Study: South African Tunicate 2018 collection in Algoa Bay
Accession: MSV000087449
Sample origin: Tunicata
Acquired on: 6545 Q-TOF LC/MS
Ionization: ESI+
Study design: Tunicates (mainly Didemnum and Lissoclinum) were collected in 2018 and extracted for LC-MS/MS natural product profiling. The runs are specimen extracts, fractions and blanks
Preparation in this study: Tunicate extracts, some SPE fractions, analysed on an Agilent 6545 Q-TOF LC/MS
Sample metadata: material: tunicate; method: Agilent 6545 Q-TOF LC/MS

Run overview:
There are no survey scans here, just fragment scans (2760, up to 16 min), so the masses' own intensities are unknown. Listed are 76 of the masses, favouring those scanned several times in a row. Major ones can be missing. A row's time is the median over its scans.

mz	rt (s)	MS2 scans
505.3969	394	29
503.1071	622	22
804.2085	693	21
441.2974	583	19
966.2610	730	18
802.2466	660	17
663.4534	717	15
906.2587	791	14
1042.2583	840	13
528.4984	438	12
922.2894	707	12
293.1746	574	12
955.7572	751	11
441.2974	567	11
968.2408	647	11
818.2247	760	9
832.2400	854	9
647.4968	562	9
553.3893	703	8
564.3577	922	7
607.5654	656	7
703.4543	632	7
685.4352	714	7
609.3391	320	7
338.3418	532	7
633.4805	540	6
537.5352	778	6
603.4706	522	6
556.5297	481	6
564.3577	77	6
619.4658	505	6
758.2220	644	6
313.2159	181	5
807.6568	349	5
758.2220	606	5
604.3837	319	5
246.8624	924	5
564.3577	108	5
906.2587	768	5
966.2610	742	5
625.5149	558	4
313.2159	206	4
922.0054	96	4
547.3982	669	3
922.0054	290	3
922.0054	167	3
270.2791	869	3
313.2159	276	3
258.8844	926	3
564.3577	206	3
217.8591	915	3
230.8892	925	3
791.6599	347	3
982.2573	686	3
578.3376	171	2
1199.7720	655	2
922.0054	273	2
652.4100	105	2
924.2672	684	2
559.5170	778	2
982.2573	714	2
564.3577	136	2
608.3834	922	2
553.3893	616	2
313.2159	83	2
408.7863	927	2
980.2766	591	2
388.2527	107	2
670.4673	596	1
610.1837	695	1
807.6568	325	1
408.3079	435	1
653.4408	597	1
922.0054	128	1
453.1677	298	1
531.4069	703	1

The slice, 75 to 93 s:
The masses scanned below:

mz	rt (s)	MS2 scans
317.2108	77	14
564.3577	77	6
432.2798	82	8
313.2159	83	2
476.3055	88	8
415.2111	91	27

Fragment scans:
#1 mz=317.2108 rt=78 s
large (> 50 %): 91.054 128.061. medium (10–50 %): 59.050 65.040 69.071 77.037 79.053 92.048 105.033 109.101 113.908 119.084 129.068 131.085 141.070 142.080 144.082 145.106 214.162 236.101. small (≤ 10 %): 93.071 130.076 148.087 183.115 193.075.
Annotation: Likely formula C20H28O3 ([M+H]+, ion C20H29O3+). Estimated probability 0.80.
Annotated peaks: 141.070 C11H9+; 131.085 C10H11+; 128.061 C10H8+•; 109.101 C8H13+; 105.033 C7H5O+; 91.054 C7H7+; 79.053 C6H7+; 69.071 C5H9+
Ranked candidates for C20H28O3 [M+H]+: 15-deoxy-PGJ2, CCCCCC=CC=C1C(=O)C=CC1CC=CCCCC(=O)O (0.24); 12-deoxy-J2-IsoP, CCCCCC=CCC=CC=C1C(=O)C=CC1CCCC(=O)O (0.05); Cespitolide, C=C1CCC2OC2(C)CCC2C(=CC=CC(C)C)C(=O)OCC12 (0.03); other (0.68)

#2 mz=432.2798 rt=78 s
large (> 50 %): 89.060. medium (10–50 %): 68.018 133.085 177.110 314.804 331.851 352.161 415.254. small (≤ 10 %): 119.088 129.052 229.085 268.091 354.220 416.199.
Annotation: Ion formula probably C18H42NO10+. A better scan would help confirm this. Estimated probability 0.82.
Annotated peaks: 415.254 C18H39O10+; 133.085 C6H13O3+; 89.060 C4H9O2+

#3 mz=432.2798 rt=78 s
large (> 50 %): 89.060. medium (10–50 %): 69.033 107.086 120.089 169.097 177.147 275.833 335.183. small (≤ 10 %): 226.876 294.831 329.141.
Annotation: [M+NH4]+ of C18H38O10, probably Nonaethylene glycol, OCCOCCOCCOCCOCCOCCOCCOCCOCCO. A better scan would help confirm this. Estimated probability 0.70.
Annotated peaks: 107.086 C8H11+; 89.060 C4H9O2+ (piece *CCOCCO); 69.033 C4H5O+
Ranked candidates for C18H38O10 [M+NH4]+: Nonaethylene glycol, OCCOCCOCCOCCOCCOCCOCCOCCOCCO (0.70); other (0.30)

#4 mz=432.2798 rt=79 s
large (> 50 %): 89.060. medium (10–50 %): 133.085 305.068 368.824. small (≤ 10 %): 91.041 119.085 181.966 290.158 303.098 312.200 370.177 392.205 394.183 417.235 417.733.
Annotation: Ion formula probably C18H42NO10+. Estimated probability 0.70.
Annotated peaks: 133.085 C6H13O3+; 89.060 C4H9O2+

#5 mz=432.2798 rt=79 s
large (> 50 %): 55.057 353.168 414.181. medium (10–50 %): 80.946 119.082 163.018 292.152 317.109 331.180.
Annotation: Ion formula probably C18H42NO10+. A better scan would help confirm this. Much of the strong signal is not assigned to this ion.

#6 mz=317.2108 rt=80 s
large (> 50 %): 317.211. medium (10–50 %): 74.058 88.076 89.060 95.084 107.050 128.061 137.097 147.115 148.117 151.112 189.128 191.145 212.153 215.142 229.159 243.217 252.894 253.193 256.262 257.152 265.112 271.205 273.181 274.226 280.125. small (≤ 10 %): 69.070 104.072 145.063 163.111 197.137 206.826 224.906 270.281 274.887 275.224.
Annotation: Composition C20H29O3+; not identified further.

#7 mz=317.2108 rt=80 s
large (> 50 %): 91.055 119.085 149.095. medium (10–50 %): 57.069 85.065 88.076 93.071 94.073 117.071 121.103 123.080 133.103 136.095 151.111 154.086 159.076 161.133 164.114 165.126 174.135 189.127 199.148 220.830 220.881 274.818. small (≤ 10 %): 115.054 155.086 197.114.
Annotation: Likely formula C20H28O3 ([M+H]+, ion C20H29O3+). Estimated probability 0.73.
Annotated peaks: 199.148 C15H19+; 189.127 C13H17O+; 165.126 C11H17O+; 161.133 C12H17+; 149.095 C10H13O+; 123.080 C8H11O+; 119.085 C9H11+; 117.071 C9H9+; 115.054 C9H7+; 91.055 C7H7+; 85.065 C5H9O+
Ranked candidates for C20H28O3 [M+H]+: 5,6-epoxyretinoate, CC(C=CC12OC1(C)CCCC2(C)C)=CC=CC(C)=CC(=O)O (0.09); 18-hydroxyretinoate, CC(C=CC1=C(CO)CCCC1(C)C)=CC=CC(C)=CC(=O)O (0.07); other (0.84)

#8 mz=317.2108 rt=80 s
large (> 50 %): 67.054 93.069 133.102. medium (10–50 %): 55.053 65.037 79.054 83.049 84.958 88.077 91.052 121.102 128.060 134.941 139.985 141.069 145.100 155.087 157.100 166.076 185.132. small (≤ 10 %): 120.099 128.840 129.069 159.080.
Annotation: Likely formula C20H28O3 ([M+H]+, ion C20H29O3+). Estimated probability 0.72.
Annotated peaks: 185.132 C14H17+; 159.080 C11H11O+; 157.100 C12H13+; 145.100 C11H13+; 133.102 C10H13+; 121.102 C9H13+; 93.069 C7H9+; 83.049 C5H7O+; 79.054 C6H7+; 67.054 C5H7+
Ranked candidates: PGI2, CCCCCC(O)C=CC1C(O)CC2OC(=CCCCC(=O)O)CC21 as [M+H-2H2O]+ (0.09); 15-deoxy-PGJ2, CCCCCC=CC=C1C(=O)C=CC1CC=CCCCC(=O)O as [M+H]+ (0.03); other (0.88)

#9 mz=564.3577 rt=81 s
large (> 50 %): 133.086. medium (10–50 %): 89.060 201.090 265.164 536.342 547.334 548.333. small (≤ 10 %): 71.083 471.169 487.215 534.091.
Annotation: [M+NH4]+ of C24H50O13; a weak lead is dodecaethylene glycol, OCCOCCOCCOCCOCCOCCOCCOCCOCCOCCOCCOCCO or something close to it. Estimated probability 0.65.
Annotated peaks: 547.334 C24H51O13+; 265.164 C12H25O6+; 201.090 C13H13O2+; 133.086 C6H13O3+; 89.060 C4H9O2+
Ranked candidates for C24H50O13 [M+NH4]+: dodecaethylene glycol, OCCOCCOCCOCCOCCOCCOCCOCCOCCOCCOCCOCCO (0.38); other (0.62)

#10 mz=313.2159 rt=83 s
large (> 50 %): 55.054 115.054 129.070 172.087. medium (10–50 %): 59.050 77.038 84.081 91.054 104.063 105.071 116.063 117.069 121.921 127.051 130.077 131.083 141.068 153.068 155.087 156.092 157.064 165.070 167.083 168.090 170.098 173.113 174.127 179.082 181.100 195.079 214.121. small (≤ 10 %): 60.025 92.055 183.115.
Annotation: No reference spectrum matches. No formula scored well. By mass alone: 129.070 C10H9+, 115.054 C9H7+, 91.054 C7H7+, 84.081 C5H10N+, 59.050 C3H7O+, 55.054 C4H7+. Commonly read as 91.054 (benzyl or tropylium), though other structures fit.

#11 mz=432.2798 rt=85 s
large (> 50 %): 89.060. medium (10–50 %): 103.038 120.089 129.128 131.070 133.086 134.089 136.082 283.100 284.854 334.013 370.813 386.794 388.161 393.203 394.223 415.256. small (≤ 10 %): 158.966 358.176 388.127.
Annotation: Ion formula probably C18H42NO10+. A better scan would help confirm this.

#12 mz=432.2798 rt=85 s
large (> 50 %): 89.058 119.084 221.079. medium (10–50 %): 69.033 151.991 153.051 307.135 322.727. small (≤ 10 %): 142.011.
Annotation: Ion formula probably C18H42NO10+. A better scan would help confirm this. Much of the strong signal is not assigned to this ion.

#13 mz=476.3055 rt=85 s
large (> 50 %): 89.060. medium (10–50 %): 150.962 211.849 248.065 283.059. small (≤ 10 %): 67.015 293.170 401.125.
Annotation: [M+NH4]+ of C20H42O11, probably decaethylene glycol, OCCOCCOCCOCCOCCOCCOCCOCCOCCOCCO. Estimated probability 0.75.
Annotated peaks: 89.060 C4H9O2+ (piece *CCOCCO)
Ranked candidates for C20H42O11 [M+NH4]+: decaethylene glycol, OCCOCCOCCOCCOCCOCCOCCOCCOCCOCCO (0.75); other (0.25)

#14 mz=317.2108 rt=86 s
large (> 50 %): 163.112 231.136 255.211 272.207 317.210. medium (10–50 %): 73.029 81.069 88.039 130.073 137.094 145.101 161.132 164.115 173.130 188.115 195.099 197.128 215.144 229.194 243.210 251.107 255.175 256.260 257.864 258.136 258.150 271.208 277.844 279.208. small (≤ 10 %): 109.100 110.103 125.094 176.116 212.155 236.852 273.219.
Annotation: Composition C20H29O3+; not identified further.

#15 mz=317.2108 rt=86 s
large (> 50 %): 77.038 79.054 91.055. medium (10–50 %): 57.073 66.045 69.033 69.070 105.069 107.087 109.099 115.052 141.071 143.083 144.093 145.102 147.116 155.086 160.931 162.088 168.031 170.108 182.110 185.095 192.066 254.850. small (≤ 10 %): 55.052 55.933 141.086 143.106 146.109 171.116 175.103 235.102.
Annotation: Likely formula C20H28O3 ([M+H]+, ion C20H29O3+).

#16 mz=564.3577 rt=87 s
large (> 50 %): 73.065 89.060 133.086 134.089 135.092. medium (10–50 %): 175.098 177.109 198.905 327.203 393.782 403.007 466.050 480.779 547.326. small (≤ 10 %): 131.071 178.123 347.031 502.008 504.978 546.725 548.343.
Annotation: Composition C24H54NO13+; not identified further.

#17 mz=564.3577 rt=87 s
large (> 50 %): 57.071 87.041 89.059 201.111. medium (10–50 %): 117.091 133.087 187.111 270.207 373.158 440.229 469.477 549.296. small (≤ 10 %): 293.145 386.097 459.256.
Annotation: Ion formula probably C24H54NO13+. Estimated probability 0.74.
Annotated peaks: 270.207 C15H28NO3+; 201.111 C10H17O4+; 187.111 C13H15O+; 133.087 C6H13O3+; 117.091 C6H13O2+; 89.059 C4H9O2+; 57.071 C4H9+

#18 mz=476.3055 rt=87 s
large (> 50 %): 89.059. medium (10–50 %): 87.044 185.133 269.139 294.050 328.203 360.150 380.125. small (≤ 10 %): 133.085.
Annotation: [M+NH4]+ of C20H42O11, probably decaethylene glycol, OCCOCCOCCOCCOCCOCCOCCOCCOCCOCCO. Estimated probability 0.83.
Annotated peaks: 185.133 C14H17+; 89.059 C4H9O2+ (piece *CCOCCO); 87.044 C4H7O2+
Ranked candidates for C20H42O11 [M+NH4]+: decaethylene glycol, OCCOCCOCCOCCOCCOCCOCCOCCOCCOCCO (0.83); other (0.17)

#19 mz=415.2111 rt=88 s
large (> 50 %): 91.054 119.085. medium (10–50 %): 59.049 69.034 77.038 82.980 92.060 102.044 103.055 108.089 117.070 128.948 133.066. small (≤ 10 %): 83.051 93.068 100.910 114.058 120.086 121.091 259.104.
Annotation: Ion formula probably C24H31O6+. Estimated probability 0.85.
Annotated peaks: 119.085 C9H11+; 117.070 C9H9+; 103.055 C8H7+; 91.054 C7H7+; 77.038 C6H5+; 69.034 C4H5O+; 59.049 C3H7O+
Ranked candidates: Dimethyldibenzylidene sorbitol, Cc1ccc(C2OC3COC(c4ccc(C)c(C)c4)OC3C(C(O)CO)O2)cc1C as [M+H]+ (0.11); Schizandrin, COc1cc2c(c(OC)c1OC)-c1c(cc(OC)c(OC)c1OC)CC(C)(O)C(C)C2 as [M+H-H2O]+ (0.08); CCc1ccc(C2OC3COC(c4ccc(CC)cc4)OC3C(C(O)CO)O2)cc1 as [M+H]+ (0.06); other (0.75)

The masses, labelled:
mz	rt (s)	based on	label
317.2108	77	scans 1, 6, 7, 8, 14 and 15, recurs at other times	probably C20H28O3 [M+H]+ (perhaps background, or a peak's tail)
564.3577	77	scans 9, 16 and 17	tentatively dodecaethylene glycol or an isomer, C24H50O13 [M+NH4]+, usually a lab contaminant
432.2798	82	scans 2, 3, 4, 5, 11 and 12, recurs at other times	likely Nonaethylene glycol, C18H38O10 [M+NH4]+, usually a lab contaminant (perhaps background, or a peak's tail)
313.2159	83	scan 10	unassigned
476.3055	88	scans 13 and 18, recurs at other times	likely decaethylene glycol, C20H42O11 [M+NH4]+, usually a lab contaminant (perhaps background, or a peak's tail)
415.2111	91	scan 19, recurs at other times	tentatively C24H31O6+ (perhaps background, or a peak's tail)